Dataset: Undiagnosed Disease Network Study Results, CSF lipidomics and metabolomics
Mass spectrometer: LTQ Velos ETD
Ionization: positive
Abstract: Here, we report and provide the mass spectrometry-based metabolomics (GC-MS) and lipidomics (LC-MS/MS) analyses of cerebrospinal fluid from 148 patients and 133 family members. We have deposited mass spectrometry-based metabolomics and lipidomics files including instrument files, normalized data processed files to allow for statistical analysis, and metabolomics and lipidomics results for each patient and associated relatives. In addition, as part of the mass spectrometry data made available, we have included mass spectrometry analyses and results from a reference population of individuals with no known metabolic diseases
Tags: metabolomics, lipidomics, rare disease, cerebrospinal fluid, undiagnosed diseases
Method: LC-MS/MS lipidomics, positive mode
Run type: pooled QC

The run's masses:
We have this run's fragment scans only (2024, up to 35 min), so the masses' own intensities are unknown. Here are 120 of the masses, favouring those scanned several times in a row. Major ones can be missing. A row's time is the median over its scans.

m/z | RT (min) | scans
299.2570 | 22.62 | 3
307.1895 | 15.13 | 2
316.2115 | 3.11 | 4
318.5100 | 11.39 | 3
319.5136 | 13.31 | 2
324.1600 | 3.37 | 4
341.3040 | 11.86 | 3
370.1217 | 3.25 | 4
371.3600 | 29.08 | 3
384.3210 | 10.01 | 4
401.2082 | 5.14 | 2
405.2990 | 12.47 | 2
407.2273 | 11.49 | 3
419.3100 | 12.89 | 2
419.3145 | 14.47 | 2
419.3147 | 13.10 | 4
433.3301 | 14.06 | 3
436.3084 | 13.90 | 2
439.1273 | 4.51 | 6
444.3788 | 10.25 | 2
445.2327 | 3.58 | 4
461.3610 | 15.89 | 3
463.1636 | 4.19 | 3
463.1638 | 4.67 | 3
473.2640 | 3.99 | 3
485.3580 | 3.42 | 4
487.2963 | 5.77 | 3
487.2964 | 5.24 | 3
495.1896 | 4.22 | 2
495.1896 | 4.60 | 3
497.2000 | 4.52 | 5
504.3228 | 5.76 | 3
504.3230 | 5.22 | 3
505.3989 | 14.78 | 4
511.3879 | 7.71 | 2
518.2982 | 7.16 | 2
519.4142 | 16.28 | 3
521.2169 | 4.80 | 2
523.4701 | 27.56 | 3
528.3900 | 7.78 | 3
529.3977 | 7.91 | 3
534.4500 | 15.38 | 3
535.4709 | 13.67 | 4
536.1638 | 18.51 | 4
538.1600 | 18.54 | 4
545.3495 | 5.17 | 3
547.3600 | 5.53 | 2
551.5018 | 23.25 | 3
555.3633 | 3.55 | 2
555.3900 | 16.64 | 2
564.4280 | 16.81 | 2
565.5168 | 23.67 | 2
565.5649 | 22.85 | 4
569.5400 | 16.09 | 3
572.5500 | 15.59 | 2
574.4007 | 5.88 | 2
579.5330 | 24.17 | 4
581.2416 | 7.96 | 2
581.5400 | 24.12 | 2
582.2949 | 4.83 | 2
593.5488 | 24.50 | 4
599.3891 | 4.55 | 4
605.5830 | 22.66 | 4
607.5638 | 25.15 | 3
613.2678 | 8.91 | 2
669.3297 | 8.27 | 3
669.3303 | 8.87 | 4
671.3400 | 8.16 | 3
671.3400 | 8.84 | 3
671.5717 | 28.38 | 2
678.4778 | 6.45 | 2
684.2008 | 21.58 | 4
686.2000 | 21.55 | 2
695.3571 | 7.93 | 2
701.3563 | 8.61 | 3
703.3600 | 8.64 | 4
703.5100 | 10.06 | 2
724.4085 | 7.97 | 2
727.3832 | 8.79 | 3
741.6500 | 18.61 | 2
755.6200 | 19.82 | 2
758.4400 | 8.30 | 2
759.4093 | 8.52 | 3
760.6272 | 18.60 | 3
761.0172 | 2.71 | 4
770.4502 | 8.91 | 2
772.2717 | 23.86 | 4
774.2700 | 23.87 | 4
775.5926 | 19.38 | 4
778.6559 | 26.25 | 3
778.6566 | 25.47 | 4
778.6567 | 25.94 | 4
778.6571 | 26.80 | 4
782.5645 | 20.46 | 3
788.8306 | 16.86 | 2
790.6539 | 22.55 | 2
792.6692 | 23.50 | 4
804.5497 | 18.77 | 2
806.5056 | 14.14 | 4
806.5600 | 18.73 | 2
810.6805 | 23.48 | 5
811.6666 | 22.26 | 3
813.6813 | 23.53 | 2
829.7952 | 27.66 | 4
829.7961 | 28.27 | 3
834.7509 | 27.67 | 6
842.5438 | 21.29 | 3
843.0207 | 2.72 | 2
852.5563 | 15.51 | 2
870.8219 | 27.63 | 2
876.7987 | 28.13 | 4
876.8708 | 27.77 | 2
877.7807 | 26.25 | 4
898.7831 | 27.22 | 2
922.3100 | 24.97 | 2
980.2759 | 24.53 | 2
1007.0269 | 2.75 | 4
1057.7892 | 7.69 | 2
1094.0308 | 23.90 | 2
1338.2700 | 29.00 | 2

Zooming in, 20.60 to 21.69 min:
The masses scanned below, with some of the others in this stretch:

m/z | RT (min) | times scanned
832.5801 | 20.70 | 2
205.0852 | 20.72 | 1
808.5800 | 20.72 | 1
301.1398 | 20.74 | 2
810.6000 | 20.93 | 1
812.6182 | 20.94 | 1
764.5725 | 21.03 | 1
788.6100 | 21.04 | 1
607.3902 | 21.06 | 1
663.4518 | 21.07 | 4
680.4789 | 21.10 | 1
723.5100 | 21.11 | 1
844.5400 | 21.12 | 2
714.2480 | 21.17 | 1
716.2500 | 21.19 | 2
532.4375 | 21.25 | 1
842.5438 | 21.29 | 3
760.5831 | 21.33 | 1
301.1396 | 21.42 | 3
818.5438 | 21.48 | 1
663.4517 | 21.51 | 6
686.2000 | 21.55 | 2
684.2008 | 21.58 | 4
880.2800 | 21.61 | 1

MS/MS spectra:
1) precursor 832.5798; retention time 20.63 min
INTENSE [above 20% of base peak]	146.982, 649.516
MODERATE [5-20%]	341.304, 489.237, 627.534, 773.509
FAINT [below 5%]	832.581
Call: A weak lead: PC 38:4, C46H84NO8P, [M+Na]+.
Annotated peaks: 146.982: C2H5NaO4P+; 341.304: C21H41O3+; 489.237: C25H39NaO6P+; 627.534: C41H71O4+; 773.509: C43H75NaO8P+ (C3H9N lost); 832.581: C46H84NNaO8P+ (precursor)

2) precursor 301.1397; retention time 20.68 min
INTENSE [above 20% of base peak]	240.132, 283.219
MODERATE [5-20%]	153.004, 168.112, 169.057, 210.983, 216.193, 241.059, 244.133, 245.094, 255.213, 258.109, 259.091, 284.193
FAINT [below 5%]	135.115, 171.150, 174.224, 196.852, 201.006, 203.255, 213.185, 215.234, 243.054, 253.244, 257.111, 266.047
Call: Best ion formula, uncertain: C16H22NaO4+. This ion alone may not settle the call.

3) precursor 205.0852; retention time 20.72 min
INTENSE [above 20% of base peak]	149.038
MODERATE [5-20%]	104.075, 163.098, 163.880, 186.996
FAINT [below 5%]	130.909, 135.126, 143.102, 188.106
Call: Best ion formula, uncertain: C12H13O3+.

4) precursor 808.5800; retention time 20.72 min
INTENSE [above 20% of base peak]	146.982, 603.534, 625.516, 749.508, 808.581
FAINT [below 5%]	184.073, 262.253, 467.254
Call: Best ion formula, uncertain: C44H84NNaO8P+. Class: Glycerophospholipids.
Annotated peaks: 146.982: C2H5NaO4P+; 603.534: C39H71O4+; 749.508: C41H75NaO8P+ (C3H9N lost); 808.581: C44H84NNaO8P+ (precursor)

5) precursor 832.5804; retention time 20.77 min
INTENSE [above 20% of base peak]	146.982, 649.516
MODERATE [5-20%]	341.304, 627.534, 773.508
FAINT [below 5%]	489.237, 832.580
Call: A weak lead: PC 38:4, C46H84NO8P, [M+Na]+.
Annotated peaks: 146.982: C2H5NaO4P+; 341.304: C21H41O3+; 489.237: C25H39NaO6P+; 627.534: C41H71O4+; 773.508: C43H75NaO8P+ (C3H9N lost); 832.580: C46H84NNaO8P+ (precursor)

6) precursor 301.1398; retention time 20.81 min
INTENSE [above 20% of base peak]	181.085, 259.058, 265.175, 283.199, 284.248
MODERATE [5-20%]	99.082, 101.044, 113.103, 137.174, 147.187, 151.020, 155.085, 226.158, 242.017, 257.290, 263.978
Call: Composition C16H22NaO4+; not identified further. This ion alone may not settle the call.

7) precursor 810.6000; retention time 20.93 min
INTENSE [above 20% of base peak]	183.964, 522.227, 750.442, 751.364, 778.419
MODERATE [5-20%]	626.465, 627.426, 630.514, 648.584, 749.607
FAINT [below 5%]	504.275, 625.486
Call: Composition C46H85NO8P+; not identified further. This scan alone may not settle the call. Some main peaks are unassigned, so the spectrum may be mixed.

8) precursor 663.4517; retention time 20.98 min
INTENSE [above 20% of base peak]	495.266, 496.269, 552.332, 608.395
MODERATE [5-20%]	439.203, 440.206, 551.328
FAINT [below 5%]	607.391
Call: [M+H]+ of C42H63O4P, probably Tris(2,4-di-tert-butylphenyl)phosphate, CC(C)(C)c1ccc(OP(=O)(Oc2ccc(C(C)(C)C)cc2C(C)(C)C)Oc2ccc(C(C)(C)C)cc2C(C)(C)C)c(C(C)(C)C)c1.

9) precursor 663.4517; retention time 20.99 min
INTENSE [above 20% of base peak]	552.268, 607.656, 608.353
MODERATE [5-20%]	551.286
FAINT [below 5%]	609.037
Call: Composition C42H64O4P+; not identified further. This scan alone may not settle the call. Some main peaks are unassigned, so the spectrum may be mixed.

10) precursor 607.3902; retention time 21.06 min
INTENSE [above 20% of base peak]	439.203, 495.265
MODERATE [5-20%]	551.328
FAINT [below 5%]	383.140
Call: Likely formula C38H55O4P ([M+H]+, ion C38H56O4P+). Class: Organic phosphoric acids and derivatives.
Structure candidates for C38H55O4P [M+H]+, most likely first: CC(C)(C)c1ccc(OP(=O)(Oc2ccc(C(C)(C)C)cc2C(C)(C)C)Oc2ccc(C(C)(C)C)cc2C(C)(C)C)cc1 (in silico): 0.16; (2-tert-butylphenyl) bis(2,4-ditert-butylphenyl) phosphate, CC(C)(C)c1ccc(OP(=O)(Oc2ccccc2C(C)(C)C)Oc2ccc(C(C)(C)C)cc2C(C)(C)C)c(C(C)(C)C)c1: 0.04; something else: 0.80
Annotated peaks: 439.203: C26H32O4P+ (C12H24 lost); 495.265: C30H40O4P+ (C8H16 lost); 551.328: C34H48O4P+ (C4H8 lost)

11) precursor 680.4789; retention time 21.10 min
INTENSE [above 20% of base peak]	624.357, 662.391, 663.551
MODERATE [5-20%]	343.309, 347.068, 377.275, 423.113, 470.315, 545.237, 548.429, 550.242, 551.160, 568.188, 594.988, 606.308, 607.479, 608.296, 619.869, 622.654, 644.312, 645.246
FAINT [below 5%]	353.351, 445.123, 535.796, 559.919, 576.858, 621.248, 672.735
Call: Best ion formula, uncertain: C42H67NO4P+. This ion alone may not settle the call. Some main peaks are unassigned, so the spectrum may be mixed.

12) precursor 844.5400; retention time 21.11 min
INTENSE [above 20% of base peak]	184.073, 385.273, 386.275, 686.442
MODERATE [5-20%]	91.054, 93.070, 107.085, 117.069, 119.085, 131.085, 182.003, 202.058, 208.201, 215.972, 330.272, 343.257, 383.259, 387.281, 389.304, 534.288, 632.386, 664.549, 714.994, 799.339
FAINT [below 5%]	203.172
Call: Best ion formula, uncertain: C44H78NO14+.
Annotated peaks: 91.054: C7H7+; 93.070: C7H9+; 107.085: C8H11+; 117.069: C9H9+; 119.085: C9H11+; 131.085: C10H11+; 383.259: C25H35O3+; 385.273: C25H37O3+; 389.304: C25H41O3+; 632.386: C28H58NO14+; 664.549: C40H74NO6+ (C4H4O8 lost)

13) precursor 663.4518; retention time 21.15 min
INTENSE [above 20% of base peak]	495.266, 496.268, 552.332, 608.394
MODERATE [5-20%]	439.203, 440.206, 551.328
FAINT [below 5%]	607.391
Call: [M+H]+ of C42H63O4P, probably Tris(2,4-di-tert-butylphenyl)phosphate, CC(C)(C)c1ccc(OP(=O)(Oc2ccc(C(C)(C)C)cc2C(C)(C)C)Oc2ccc(C(C)(C)C)cc2C(C)(C)C)c(C(C)(C)C)c1.

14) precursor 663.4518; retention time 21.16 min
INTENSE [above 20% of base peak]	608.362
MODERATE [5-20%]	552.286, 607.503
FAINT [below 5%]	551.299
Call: Composition C42H64O4P+; not identified further. This scan alone may not settle the call. Some main peaks are unassigned, so the spectrum may be mixed.

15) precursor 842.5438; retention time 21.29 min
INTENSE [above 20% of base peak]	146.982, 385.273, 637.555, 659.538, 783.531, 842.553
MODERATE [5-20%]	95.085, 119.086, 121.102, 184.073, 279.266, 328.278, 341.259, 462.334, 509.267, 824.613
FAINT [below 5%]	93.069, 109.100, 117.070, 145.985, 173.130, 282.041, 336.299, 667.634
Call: Fragments with one fitting formula: 119.086 C9H11+, 95.085 C7H11+.

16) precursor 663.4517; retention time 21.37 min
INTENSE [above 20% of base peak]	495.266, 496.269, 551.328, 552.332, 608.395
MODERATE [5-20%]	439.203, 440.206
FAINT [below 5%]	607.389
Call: [M+H]+ of C42H63O4P, probably Tris(2,4-di-tert-butylphenyl)phosphate, CC(C)(C)c1ccc(OP(=O)(Oc2ccc(C(C)(C)C)cc2C(C)(C)C)Oc2ccc(C(C)(C)C)cc2C(C)(C)C)c(C(C)(C)C)c1.

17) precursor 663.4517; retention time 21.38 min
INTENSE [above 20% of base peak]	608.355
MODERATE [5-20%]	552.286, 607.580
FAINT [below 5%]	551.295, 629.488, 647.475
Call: Composition C42H64O4P+; not identified further. This scan alone may not settle the call. Some main peaks are unassigned, so the spectrum may be mixed.

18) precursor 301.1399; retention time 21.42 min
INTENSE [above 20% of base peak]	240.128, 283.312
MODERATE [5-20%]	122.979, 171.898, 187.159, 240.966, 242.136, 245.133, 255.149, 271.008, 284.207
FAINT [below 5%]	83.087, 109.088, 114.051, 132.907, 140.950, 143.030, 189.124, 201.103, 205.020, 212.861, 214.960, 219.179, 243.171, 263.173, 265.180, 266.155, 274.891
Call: Best ion formula, uncertain: C16H22NaO4+. This scan alone may not settle the call.

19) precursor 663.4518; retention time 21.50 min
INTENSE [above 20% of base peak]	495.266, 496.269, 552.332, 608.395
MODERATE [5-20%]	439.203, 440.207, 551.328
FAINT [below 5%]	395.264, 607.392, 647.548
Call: [M+H]+ of C42H63O4P, probably Tris(2,4-di-tert-butylphenyl)phosphate, CC(C)(C)c1ccc(OP(=O)(Oc2ccc(C(C)(C)C)cc2C(C)(C)C)Oc2ccc(C(C)(C)C)cc2C(C)(C)C)c(C(C)(C)C)c1.

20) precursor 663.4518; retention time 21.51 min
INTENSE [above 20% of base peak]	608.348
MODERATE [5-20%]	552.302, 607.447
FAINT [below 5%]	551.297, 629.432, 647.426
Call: Composition C42H64O4P+; not identified further. This scan alone may not settle the call. Some main peaks are unassigned, so the spectrum may be mixed.

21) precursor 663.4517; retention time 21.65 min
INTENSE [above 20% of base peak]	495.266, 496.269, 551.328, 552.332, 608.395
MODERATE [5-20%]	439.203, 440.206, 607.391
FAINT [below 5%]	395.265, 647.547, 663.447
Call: [M+H]+ of C42H63O4P, probably Tris(2,4-di-tert-butylphenyl)phosphate, CC(C)(C)c1ccc(OP(=O)(Oc2ccc(C(C)(C)C)cc2C(C)(C)C)Oc2ccc(C(C)(C)C)cc2C(C)(C)C)c(C(C)(C)C)c1.

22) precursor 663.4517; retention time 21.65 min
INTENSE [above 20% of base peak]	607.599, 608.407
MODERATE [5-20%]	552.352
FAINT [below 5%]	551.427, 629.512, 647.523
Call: Composition C42H64O4P+; not identified further. This scan alone may not settle the call. Some main peaks are unassigned, so the spectrum may be mixed.

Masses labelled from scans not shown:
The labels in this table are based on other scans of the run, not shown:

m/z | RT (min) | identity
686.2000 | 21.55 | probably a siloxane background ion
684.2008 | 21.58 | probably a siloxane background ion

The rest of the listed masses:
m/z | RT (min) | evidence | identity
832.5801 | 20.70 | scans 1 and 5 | tentatively PC 38:4, C46H84NO8P [M+Na]+
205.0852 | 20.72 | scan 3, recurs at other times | tentatively C12H13O3+ (perhaps background, or a peak's tail)
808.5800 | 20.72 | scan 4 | tentatively C44H84NNaO8P+
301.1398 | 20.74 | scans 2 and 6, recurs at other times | tentatively C16H22NaO4+ (perhaps background, or a peak's tail)
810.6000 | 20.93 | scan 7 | probably C46H85NO8P+ (the spectrum may be mixed)
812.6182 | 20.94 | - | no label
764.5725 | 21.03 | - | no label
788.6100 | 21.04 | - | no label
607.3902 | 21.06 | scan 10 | probably C38H55O4P [M+H]+
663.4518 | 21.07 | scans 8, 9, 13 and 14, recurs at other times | likely Tris(2,4-di-tert-butylphenyl)phosphate, C42H63O4P [M+H]+, usually a lab contaminant (perhaps background, or a peak's tail)
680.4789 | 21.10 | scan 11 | tentatively C42H67NO4P+ (the spectrum may be mixed)
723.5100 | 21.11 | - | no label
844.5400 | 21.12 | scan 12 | tentatively C44H78NO14+
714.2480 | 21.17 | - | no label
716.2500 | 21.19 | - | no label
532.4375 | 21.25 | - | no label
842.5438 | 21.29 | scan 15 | no label
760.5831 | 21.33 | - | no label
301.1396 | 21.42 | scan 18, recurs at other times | tentatively C16H22NaO4+ (perhaps background, or a peak's tail)
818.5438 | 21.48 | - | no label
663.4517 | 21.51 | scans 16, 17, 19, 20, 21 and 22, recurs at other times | likely Tris(2,4-di-tert-butylphenyl)phosphate, C42H63O4P [M+H]+, usually a lab contaminant (perhaps background, or a peak's tail)
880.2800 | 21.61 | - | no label